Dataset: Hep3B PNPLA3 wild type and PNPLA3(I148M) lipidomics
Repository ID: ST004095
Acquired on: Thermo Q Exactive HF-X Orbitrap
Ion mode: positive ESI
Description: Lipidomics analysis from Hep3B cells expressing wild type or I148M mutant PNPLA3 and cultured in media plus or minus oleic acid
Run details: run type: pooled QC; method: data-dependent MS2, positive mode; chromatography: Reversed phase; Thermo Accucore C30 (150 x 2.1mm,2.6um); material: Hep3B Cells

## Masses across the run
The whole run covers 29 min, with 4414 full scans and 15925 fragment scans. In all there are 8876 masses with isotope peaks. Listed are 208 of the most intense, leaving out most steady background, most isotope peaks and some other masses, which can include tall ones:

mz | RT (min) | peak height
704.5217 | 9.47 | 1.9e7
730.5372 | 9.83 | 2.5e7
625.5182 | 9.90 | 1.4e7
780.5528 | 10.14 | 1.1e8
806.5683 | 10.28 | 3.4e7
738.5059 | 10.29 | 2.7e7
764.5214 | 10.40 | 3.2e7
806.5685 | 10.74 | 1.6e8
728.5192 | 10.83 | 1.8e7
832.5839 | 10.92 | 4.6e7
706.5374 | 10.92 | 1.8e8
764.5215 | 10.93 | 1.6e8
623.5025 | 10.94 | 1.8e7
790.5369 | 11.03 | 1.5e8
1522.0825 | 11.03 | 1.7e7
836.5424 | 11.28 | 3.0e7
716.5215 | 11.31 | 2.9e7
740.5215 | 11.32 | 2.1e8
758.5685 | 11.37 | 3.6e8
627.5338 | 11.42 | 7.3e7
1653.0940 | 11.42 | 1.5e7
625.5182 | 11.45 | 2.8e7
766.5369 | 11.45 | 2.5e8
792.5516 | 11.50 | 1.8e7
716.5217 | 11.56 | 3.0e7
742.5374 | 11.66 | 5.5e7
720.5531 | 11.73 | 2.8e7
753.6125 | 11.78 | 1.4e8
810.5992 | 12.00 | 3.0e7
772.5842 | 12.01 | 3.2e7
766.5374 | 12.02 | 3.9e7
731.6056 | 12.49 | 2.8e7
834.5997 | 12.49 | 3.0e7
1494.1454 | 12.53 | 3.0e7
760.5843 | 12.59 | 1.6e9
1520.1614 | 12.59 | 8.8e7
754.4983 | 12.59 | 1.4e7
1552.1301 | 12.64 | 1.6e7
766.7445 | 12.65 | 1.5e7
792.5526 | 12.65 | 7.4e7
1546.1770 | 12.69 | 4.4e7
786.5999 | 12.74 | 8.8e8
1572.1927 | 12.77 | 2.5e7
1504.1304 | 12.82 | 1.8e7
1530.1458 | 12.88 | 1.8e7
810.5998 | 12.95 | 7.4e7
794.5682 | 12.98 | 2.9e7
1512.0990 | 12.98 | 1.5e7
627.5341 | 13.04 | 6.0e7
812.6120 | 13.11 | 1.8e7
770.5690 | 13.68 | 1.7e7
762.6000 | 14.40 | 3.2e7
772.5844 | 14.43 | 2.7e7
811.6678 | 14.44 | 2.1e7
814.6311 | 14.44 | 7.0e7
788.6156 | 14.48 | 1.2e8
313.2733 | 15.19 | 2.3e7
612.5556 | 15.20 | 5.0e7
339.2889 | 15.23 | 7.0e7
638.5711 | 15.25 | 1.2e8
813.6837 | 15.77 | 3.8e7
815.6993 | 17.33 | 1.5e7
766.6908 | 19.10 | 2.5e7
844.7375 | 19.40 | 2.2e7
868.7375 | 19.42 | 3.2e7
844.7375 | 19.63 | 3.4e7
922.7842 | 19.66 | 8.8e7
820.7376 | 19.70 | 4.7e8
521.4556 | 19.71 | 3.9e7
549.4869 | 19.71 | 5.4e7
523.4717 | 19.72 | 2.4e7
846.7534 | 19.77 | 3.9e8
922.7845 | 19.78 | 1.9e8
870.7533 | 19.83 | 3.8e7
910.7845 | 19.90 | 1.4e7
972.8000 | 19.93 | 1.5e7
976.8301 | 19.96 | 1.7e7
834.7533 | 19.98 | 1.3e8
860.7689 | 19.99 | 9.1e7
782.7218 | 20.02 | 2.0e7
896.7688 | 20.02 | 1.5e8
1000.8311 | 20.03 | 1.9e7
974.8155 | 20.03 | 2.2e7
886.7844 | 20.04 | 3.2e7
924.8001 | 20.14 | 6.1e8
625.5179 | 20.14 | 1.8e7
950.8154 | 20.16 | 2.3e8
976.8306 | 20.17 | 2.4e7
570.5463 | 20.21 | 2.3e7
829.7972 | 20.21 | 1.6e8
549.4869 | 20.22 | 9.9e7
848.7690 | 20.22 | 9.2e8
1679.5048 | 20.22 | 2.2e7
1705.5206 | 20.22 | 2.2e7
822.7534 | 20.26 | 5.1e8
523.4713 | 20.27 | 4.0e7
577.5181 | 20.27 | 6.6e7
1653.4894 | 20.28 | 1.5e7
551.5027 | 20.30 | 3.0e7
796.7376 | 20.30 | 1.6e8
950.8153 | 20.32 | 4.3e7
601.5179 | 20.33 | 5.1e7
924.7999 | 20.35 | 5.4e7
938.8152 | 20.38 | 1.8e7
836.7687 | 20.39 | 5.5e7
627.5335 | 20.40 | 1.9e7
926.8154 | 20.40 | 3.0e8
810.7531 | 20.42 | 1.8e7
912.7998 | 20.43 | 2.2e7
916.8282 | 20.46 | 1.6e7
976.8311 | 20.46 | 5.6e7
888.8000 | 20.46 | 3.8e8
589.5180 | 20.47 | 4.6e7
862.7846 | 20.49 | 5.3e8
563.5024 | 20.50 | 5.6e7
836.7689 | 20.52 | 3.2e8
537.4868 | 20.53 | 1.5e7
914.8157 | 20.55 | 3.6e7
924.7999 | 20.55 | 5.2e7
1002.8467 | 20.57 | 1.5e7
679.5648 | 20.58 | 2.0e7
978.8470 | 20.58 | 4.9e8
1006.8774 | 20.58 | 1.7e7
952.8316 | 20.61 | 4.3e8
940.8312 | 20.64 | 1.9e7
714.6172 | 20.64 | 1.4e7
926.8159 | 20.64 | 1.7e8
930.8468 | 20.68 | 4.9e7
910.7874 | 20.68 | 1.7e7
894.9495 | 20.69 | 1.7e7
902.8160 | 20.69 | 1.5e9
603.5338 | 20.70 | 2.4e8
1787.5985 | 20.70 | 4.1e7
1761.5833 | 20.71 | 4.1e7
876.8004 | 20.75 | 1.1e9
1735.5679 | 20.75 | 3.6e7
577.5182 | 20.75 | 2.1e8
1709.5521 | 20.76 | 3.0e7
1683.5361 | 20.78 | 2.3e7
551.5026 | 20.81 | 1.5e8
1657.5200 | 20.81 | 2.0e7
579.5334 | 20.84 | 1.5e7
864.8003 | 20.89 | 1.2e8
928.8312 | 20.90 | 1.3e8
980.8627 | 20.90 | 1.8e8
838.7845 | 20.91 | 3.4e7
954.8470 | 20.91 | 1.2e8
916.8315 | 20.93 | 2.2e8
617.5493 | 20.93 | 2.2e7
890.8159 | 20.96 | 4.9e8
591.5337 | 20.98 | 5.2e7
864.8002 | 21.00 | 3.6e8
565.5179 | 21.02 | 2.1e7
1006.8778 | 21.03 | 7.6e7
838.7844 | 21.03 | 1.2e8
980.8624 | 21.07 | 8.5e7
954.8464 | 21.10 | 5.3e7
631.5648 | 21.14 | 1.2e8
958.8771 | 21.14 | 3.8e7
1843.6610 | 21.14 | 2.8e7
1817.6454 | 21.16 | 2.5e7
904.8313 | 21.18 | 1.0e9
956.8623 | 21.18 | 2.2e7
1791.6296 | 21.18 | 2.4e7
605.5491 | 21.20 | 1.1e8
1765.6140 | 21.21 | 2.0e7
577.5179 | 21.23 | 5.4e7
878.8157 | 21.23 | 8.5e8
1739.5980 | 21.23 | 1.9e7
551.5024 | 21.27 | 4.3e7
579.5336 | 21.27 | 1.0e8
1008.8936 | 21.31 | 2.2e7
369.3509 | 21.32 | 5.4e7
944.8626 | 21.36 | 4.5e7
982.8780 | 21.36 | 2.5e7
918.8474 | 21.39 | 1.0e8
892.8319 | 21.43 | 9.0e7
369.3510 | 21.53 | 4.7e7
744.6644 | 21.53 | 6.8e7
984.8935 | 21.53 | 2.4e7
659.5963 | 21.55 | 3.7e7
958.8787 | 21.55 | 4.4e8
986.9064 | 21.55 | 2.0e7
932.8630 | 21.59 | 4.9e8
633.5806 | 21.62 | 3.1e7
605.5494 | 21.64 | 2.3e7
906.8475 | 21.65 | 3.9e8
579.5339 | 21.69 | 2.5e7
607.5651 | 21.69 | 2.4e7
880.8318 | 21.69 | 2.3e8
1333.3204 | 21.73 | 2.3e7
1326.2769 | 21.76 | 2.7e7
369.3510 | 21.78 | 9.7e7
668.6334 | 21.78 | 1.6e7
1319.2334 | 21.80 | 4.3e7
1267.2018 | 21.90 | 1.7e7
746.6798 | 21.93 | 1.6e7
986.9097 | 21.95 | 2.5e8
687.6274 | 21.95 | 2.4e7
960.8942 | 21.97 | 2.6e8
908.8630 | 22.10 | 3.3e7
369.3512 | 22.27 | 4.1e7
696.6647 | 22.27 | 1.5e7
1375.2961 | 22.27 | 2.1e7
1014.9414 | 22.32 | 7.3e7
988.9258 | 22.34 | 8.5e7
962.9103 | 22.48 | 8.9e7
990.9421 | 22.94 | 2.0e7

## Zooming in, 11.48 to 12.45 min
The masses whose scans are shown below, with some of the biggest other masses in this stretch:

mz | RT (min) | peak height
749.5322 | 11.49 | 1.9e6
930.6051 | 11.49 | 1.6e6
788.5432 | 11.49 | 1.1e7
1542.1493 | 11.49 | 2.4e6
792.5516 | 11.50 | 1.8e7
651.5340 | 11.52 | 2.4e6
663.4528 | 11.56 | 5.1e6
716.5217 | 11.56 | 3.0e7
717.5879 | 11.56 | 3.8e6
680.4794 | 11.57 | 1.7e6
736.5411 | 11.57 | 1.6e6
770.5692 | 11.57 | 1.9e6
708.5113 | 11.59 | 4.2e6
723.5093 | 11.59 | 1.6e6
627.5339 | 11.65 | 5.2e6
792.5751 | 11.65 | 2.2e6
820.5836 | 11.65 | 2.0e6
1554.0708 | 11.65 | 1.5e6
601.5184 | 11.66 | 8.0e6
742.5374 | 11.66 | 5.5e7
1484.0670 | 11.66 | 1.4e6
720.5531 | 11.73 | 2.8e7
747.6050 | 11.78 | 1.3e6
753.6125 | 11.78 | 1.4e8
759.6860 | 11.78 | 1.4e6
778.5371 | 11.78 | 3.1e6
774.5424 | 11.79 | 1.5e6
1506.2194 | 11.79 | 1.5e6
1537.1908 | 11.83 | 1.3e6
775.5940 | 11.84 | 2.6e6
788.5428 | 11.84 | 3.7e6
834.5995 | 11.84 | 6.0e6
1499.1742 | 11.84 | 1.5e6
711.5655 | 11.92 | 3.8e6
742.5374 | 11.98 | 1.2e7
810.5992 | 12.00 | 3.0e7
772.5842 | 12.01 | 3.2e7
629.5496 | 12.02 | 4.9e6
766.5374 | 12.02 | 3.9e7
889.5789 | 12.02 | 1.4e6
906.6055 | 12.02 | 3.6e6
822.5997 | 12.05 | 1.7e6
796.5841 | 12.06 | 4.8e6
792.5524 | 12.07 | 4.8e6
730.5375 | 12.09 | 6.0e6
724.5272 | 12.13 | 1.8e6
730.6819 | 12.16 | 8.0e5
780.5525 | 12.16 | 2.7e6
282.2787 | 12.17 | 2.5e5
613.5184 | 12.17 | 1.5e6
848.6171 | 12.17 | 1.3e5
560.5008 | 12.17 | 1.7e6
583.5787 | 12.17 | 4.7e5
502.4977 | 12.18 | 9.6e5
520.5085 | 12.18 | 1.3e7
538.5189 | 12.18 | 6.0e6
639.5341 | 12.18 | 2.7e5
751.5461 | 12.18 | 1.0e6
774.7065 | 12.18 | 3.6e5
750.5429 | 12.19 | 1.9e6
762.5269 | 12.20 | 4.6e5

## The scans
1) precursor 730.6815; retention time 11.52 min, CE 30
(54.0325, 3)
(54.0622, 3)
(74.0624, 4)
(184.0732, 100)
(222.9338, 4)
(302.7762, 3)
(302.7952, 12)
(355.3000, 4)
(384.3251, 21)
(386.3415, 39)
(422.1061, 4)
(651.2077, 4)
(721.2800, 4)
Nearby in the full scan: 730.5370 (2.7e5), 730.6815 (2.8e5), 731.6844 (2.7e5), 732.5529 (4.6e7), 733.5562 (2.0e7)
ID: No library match. Formula candidates: C44H93NO4P+, score 0.12.

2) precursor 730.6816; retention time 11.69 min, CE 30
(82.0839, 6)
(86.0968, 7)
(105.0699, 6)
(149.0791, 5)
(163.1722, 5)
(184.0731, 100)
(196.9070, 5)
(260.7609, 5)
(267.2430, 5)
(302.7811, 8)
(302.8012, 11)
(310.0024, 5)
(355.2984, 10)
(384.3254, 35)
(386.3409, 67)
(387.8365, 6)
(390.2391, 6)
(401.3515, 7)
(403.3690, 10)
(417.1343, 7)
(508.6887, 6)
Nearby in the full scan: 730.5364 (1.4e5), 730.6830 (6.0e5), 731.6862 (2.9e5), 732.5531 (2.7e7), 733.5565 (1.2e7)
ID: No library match. Formula candidates: C44H93NO4P+, score 0.11.

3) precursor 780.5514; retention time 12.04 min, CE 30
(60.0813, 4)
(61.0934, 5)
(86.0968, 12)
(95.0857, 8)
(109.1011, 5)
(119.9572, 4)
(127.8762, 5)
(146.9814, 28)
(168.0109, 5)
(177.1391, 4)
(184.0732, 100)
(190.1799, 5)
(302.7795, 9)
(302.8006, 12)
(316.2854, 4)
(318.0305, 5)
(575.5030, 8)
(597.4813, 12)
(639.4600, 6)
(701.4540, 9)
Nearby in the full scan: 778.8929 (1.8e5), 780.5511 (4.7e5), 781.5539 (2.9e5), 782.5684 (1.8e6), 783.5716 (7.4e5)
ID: Ion formula probably C42H80NNaO8P+. (p = 0.88). Class: Glycerophospholipids. This ion alone may not settle the call.
Peak assignments: m/z 316.2854 C18H38NO3+; m/z 190.1799 C10H24NO2+; m/z 146.9814 C2H5NaO4P+; m/z 109.1011 C8H13+; m/z 95.0857 C7H11+; m/z 86.0968 C5H12N+; m/z 60.0813 C3H10N+

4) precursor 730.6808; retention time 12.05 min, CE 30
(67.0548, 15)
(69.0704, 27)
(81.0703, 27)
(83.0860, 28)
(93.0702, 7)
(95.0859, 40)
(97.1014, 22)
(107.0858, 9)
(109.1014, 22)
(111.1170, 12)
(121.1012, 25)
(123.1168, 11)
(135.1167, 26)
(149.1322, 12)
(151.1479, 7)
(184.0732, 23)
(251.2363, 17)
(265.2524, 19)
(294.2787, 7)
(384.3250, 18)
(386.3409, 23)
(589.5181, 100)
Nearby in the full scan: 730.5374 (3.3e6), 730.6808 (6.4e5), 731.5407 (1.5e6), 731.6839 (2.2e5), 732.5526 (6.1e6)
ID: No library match. Formula candidates: C46H88N3O3+, score 0.50. The first would be C46H87N3O3 as [M+H]+. Under C46H88N3O3+: assigned product ions: 265.2524 C18H33O+, 151.1479 C11H19+, 149.1322 C11H17+, 135.1167 C10H15+, 123.1168 C9H15+, 121.1012 C9H13+, 111.1170 C8H15+, 109.1014 C8H13+, 107.0858 C8H11+, 97.1014 C7H13+, 95.0859 C7H11+, 93.0702 C7H9+, 83.0860 C6H11+, 81.0703 C6H9+, 69.0704 C5H9+, 67.0548 C5H7+. The spectrum may be mixed.

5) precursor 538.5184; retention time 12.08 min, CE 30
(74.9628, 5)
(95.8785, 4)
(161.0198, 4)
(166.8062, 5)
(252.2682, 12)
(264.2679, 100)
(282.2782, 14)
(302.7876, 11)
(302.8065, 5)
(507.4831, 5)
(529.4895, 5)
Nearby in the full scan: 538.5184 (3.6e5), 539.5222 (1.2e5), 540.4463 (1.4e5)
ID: The fragments point to ceramide: Cer 18:1;O2/16:0, C34H67NO3, [M+H]+. Double-bond positions are not determined.
Peak assignments: m/z 252.2682 C17H34N+

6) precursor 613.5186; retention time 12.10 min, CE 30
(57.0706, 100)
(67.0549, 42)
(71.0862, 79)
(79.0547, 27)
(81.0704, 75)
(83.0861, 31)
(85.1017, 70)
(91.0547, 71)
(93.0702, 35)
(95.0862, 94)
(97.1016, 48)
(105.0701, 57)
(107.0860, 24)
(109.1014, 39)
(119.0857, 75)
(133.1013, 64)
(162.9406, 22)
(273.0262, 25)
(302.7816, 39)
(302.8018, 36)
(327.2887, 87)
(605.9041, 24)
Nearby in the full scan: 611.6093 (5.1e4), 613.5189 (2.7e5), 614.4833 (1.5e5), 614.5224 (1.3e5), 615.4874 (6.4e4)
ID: Ion formula probably C40H69O4+.
Peak assignments: m/z 133.1013 C10H13+; m/z 119.0857 C9H11+; m/z 109.1014 C8H13+; m/z 107.0860 C8H11+; m/z 105.0701 C8H9+; m/z 97.1016 C7H13+; m/z 95.0862 C7H11+; m/z 93.0702 C7H9+; m/z 91.0547 C7H7+; m/z 85.1017 C6H13+; m/z 83.0861 C6H11+; m/z 81.0704 C6H9+; m/z 79.0547 C6H7+; m/z 71.0862 C5H11+; m/z 67.0549 C5H7+; m/z 57.0706 C4H9+

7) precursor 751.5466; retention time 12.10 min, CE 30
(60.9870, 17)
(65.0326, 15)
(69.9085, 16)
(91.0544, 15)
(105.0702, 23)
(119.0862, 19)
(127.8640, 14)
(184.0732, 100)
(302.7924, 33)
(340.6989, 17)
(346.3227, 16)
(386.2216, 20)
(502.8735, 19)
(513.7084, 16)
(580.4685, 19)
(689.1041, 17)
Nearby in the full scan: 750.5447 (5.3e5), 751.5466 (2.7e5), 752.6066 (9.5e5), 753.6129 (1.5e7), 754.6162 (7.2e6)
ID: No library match. Formula: undetermined.

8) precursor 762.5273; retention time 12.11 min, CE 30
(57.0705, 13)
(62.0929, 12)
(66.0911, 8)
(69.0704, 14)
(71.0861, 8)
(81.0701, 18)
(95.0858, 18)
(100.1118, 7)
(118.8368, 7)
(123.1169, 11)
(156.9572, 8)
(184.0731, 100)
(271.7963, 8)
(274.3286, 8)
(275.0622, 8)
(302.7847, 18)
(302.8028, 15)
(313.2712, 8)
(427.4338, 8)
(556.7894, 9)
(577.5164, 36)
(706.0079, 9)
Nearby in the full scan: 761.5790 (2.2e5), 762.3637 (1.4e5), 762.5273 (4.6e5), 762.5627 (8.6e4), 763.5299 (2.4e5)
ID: C40H77NO10P+; most likely C40H76NO10P as [M+H]+. No structure assigned. (p = 1.00). Class: Glycerophospholipids.
Peak assignments: m/z 184.0731 C5H15NO4P+; m/z 123.1169 C9H15+; m/z 100.1118 C6H14N+; m/z 95.0858 C7H11+; m/z 81.0701 C6H9+; m/z 71.0861 C5H11+; m/z 69.0704 C5H9+; m/z 57.0705 C4H9+

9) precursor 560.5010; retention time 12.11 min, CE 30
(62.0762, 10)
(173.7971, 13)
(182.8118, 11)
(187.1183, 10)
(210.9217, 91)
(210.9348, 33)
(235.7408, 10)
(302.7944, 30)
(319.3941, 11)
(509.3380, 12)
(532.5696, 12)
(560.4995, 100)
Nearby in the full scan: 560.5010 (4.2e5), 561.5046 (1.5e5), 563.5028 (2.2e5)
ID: Appears at about the same time as scan 5, and together they fit one molecule, C34H67NO3, as [M+H]+ there and [M+Na]+ here. From this scan alone: Likely inorganic or metal-containing ion. (p = 0.65)

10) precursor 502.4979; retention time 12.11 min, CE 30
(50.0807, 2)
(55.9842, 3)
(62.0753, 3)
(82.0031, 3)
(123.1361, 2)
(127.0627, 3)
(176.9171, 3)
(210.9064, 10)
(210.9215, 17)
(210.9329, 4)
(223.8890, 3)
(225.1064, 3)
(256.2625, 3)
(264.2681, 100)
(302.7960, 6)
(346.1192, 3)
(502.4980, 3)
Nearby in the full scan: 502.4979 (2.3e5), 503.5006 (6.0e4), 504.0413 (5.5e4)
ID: Ion formula probably C34H64NO+. This ion alone may not settle the call.

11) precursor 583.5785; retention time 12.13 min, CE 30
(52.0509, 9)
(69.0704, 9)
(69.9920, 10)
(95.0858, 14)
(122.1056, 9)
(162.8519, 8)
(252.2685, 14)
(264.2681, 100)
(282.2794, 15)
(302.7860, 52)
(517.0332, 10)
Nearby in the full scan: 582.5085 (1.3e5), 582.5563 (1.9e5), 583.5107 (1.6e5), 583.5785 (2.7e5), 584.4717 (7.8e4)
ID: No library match. Formula: undetermined.

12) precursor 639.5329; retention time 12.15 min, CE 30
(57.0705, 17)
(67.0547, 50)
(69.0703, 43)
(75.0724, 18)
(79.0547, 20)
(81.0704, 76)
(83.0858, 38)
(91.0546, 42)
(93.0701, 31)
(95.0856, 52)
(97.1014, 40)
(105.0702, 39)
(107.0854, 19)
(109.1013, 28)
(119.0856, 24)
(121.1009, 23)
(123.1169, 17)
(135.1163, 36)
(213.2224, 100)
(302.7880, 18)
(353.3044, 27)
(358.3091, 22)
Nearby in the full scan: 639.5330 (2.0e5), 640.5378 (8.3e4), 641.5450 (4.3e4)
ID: Ion formula probably C42H71O4+. (p = 0.51).
Peak assignments: m/z 213.2224 C14H29O+; m/z 135.1163 C10H15+; m/z 123.1169 C9H15+; m/z 121.1009 C9H13+; m/z 119.0856 C9H11+; m/z 109.1013 C8H13+; m/z 107.0854 C8H11+; m/z 105.0702 C8H9+; m/z 97.1014 C7H13+; m/z 95.0856 C7H11+; m/z 93.0701 C7H9+; m/z 91.0546 C7H7+; m/z 83.0858 C6H11+; m/z 81.0704 C6H9+; m/z 79.0547 C6H7+; m/z 69.0703 C5H9+; m/z 67.0547 C5H7+; m/z 57.0705 C4H9+

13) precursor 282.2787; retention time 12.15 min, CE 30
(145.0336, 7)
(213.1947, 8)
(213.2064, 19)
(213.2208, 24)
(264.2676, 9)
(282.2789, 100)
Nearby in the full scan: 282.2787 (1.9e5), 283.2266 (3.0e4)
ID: Ion formula C18H36NO+; adduct and structure open.

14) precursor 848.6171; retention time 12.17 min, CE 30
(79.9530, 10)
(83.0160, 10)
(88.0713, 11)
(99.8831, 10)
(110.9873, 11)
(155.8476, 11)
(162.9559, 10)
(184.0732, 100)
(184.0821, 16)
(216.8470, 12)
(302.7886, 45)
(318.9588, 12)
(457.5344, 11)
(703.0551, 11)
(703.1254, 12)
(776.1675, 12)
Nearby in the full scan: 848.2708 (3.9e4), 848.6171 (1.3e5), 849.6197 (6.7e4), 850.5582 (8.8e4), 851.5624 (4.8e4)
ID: The ion is best explained as C49H87NO8P+.
Peak assignments: m/z 184.0732 C5H15NO4P+

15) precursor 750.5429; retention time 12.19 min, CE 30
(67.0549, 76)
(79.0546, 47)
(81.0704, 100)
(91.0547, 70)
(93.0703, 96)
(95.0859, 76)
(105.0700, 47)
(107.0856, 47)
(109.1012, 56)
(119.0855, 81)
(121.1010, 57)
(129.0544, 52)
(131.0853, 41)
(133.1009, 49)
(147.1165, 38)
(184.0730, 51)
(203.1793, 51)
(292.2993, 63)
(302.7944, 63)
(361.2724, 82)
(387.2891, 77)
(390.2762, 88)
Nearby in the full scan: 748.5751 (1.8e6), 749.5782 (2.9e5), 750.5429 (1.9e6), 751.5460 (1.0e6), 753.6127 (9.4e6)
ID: Ion formula C43H77NO7P+; adduct and structure open. (p = 1.00). Class: Glycerophospholipids.
Peak assignments: m/z 390.2762 C24H38O4+•; m/z 203.1793 C15H23+; m/z 184.0730 C5H15NO4P+; m/z 147.1165 C11H15+; m/z 133.1009 C10H13+; m/z 131.0853 C10H11+; m/z 129.0544 C6H9O3+; m/z 121.1010 C9H13+; m/z 119.0855 C9H11+; m/z 109.1012 C8H13+; m/z 107.0856 C8H11+; m/z 105.0700 C8H9+; m/z 95.0859 C7H11+; m/z 93.0703 C7H9+; m/z 91.0547 C7H7+; m/z 81.0704 C6H9+; m/z 79.0546 C6H7+; m/z 67.0549 C5H7+

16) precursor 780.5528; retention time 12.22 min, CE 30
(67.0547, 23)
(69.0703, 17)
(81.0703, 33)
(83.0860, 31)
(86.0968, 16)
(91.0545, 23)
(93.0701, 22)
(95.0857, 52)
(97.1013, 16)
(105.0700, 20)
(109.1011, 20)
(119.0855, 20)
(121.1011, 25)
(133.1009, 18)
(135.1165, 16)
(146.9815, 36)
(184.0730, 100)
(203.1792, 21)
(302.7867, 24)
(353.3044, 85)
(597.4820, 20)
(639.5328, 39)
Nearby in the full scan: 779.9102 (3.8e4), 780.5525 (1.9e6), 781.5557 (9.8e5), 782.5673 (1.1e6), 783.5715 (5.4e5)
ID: Ion formula C44H79NO8P+; adduct and structure open. (p = 0.96).
Peak assignments: m/z 203.1792 C15H23+; m/z 184.0730 C5H15NO4P+; m/z 135.1165 C10H15+; m/z 133.1009 C10H13+; m/z 121.1011 C9H13+; m/z 119.0855 C9H11+; m/z 109.1011 C8H13+; m/z 105.0700 C8H9+; m/z 97.1013 C7H13+; m/z 95.0857 C7H11+; m/z 93.0701 C7H9+; m/z 91.0545 C7H7+; m/z 86.0968 C5H12N+; m/z 83.0860 C6H11+; m/z 81.0703 C6H9+; m/z 69.0703 C5H9+; m/z 67.0547 C5H7+

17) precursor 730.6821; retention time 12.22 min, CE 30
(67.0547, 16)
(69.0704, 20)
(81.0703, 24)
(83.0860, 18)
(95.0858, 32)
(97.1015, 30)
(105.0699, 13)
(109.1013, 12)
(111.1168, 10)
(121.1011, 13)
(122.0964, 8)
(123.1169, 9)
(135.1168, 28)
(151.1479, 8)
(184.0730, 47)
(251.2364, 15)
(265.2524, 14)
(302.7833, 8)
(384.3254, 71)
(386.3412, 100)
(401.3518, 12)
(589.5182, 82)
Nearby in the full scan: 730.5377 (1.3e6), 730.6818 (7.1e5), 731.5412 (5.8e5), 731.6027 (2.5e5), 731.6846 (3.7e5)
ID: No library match. Formula: undetermined. The spectrum may be mixed.

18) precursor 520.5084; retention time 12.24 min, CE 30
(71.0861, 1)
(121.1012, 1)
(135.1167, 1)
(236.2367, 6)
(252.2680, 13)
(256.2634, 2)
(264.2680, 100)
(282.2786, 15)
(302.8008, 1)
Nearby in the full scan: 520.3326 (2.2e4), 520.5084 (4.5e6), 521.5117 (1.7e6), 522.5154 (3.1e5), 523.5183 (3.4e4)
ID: Lipid: Cer 18:1;O2/16:0 (C34H67NO3, [M+H-H2O]+).

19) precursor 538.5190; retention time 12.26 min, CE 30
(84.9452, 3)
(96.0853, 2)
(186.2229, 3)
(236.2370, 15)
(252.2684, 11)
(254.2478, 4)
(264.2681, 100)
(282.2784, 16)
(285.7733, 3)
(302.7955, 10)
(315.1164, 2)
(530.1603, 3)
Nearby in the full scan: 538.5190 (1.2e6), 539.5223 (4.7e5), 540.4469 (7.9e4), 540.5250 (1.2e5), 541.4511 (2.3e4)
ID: [M+H]+ of Cer 18:1;O2/16:0, C34H67NO3 (rule-based lipid annotation).
Peak assignments: m/z 252.2684 C17H34N+; m/z 236.2370 C16H30N+

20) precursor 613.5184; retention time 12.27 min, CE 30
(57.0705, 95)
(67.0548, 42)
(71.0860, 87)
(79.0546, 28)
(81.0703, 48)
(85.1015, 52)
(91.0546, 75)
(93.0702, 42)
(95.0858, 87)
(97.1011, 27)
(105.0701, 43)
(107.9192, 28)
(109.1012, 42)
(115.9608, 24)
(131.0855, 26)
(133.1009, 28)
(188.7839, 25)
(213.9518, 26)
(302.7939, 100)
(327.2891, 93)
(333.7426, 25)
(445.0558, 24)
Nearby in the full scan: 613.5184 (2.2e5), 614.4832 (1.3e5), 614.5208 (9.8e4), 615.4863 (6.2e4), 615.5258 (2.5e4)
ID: Ion formula C40H69O4+; adduct and structure open. (p = 1.00).
Peak assignments: m/z 133.1009 C10H13+; m/z 131.0855 C10H11+; m/z 109.1012 C8H13+; m/z 105.0701 C8H9+; m/z 97.1011 C7H13+; m/z 95.0858 C7H11+; m/z 93.0702 C7H9+; m/z 91.0546 C7H7+; m/z 85.1015 C6H13+; m/z 81.0703 C6H9+; m/z 79.0546 C6H7+; m/z 71.0860 C5H11+; m/z 67.0548 C5H7+; m/z 57.0705 C4H9+

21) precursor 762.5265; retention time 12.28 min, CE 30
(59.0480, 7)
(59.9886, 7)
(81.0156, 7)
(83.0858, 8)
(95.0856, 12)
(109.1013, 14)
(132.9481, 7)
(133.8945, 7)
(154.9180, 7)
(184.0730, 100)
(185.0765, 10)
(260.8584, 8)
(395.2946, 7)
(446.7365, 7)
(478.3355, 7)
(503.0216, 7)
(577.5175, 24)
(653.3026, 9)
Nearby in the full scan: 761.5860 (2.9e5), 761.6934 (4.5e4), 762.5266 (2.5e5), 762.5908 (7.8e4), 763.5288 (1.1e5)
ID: C40H77NO10P+; most likely C40H76NO10P as [M+H]+. No structure assigned. This scan alone may not settle the call. (p = 0.93).
Peak assignments: m/z 395.2946 C27H39O2+; m/z 184.0730 C5H15NO4P+; m/z 109.1013 C8H13+; m/z 95.0856 C7H11+; m/z 83.0858 C6H11+

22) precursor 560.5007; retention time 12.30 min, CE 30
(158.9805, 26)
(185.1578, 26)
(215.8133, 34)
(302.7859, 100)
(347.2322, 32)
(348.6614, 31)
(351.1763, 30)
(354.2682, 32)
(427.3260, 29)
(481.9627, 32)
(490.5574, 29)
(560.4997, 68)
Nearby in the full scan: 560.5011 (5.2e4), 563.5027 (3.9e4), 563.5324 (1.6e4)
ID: This mass peaks at the same time as that of scan 5, and the two masses fit one molecule, C34H67NO3, as [M+H]+ there and [M+Na]+ here. That would make the ion C34H67NNaO3+.

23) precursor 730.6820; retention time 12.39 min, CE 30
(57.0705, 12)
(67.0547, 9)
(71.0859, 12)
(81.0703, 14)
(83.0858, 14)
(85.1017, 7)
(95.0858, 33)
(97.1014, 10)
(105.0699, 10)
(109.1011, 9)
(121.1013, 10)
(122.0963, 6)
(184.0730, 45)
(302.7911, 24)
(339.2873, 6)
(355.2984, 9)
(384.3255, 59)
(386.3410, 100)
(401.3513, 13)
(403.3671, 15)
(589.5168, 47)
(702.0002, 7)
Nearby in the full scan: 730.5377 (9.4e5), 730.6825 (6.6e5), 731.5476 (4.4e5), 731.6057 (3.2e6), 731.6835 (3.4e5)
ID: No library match. Formula: undetermined. The spectrum may be mixed.

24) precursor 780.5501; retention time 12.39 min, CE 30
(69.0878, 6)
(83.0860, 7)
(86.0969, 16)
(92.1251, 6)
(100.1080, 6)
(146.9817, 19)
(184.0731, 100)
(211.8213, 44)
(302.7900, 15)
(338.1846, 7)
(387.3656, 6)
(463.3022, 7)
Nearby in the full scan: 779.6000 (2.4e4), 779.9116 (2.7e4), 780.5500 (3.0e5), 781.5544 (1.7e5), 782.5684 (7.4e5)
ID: Ion formula probably C44H79NO8P+. This scan alone may not settle the call. (p = 0.69).
Peak assignments: m/z 184.0731 C5H15NO4P+; m/z 86.0969 C5H12N+; m/z 83.0860 C6H11+

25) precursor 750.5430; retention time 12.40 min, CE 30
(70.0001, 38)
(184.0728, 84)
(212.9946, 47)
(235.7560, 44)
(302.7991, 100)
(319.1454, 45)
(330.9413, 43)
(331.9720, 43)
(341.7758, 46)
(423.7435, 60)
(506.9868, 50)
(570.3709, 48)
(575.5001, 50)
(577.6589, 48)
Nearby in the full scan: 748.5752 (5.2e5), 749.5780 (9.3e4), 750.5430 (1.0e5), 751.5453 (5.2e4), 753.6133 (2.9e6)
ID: Formula only (level 4): ion C43H77NO7P+; adduct uncertain.
Peak assignments: m/z 570.3709 C31H55O7P+•; m/z 212.9946 C8H6O5P+; m/z 184.0728 C5H15NO4P+

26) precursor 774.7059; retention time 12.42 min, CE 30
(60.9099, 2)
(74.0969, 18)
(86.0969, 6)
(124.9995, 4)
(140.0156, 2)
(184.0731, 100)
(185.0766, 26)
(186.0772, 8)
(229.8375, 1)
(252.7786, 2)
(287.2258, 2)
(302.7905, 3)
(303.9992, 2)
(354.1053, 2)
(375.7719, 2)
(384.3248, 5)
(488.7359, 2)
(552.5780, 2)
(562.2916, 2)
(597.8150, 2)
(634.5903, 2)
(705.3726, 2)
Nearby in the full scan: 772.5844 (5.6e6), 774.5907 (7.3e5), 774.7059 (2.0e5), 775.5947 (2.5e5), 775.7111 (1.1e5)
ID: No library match. Formula: undetermined. The spectrum may be mixed.

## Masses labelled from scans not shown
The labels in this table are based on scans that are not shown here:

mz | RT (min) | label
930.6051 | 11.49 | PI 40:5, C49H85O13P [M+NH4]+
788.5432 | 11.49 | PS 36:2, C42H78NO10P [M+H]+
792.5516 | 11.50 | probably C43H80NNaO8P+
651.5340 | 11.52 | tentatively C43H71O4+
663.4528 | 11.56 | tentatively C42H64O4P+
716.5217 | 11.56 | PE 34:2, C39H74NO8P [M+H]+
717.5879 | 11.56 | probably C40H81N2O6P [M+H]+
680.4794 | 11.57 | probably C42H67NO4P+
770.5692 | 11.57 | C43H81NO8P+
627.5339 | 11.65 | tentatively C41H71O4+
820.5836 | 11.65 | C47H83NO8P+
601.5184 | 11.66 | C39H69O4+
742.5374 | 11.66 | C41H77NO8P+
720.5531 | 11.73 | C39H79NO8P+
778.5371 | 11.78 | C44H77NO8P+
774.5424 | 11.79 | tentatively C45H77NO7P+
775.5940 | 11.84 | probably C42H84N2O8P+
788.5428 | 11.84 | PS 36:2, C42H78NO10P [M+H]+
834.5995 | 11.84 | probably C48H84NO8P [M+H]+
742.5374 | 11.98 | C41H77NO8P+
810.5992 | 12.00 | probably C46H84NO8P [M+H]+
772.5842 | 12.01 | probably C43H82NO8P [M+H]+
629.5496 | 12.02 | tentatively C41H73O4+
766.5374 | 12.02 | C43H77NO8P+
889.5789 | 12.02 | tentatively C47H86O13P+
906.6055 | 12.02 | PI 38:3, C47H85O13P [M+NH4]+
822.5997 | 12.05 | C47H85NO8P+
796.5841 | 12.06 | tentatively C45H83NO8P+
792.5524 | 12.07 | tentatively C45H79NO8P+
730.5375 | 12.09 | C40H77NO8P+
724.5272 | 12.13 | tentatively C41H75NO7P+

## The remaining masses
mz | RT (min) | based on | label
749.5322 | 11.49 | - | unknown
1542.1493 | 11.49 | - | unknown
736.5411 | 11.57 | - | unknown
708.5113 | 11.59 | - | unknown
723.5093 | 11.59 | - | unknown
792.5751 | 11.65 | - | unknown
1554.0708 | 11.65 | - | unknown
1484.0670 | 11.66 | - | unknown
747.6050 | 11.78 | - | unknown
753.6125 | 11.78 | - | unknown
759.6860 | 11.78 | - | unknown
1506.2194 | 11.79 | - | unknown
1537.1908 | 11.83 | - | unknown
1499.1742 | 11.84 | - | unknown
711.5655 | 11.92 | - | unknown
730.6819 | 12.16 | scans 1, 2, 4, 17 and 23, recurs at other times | unknown (perhaps background, or a peak's tail)
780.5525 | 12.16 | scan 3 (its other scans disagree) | tentatively C42H80NNaO8P+
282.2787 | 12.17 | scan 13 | probably C18H36NO+
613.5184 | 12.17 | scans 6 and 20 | tentatively C40H69O4+
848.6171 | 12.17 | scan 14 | C49H87NO8P+
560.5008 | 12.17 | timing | probably [M+Na]+ of the molecule that gives 538.5189 (Cer 18:1;O2/16:0)
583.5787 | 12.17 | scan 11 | unknown
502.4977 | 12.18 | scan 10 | tentatively C34H64NO+
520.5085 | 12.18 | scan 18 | Cer 18:1;O2/16:0, C34H67NO3 [M+H-H2O]+
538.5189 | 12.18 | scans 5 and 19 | Cer 18:1;O2/16:0, C34H67NO3 [M+H]+
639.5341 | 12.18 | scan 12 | tentatively C42H71O4+
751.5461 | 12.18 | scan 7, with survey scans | probably an isotope peak of 750.5429
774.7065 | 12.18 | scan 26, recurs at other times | unknown (perhaps background, or a peak's tail)
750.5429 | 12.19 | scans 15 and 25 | C43H77NO7P+
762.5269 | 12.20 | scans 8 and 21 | probably C40H76NO10P [M+H]+

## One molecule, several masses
- At 12.18 min, 2 masses probably come from one molecule, Cer 18:1;O2/16:0 (C34H67NO3): 538.5189 [M+H]+ and 560.5008 [M+Na]+.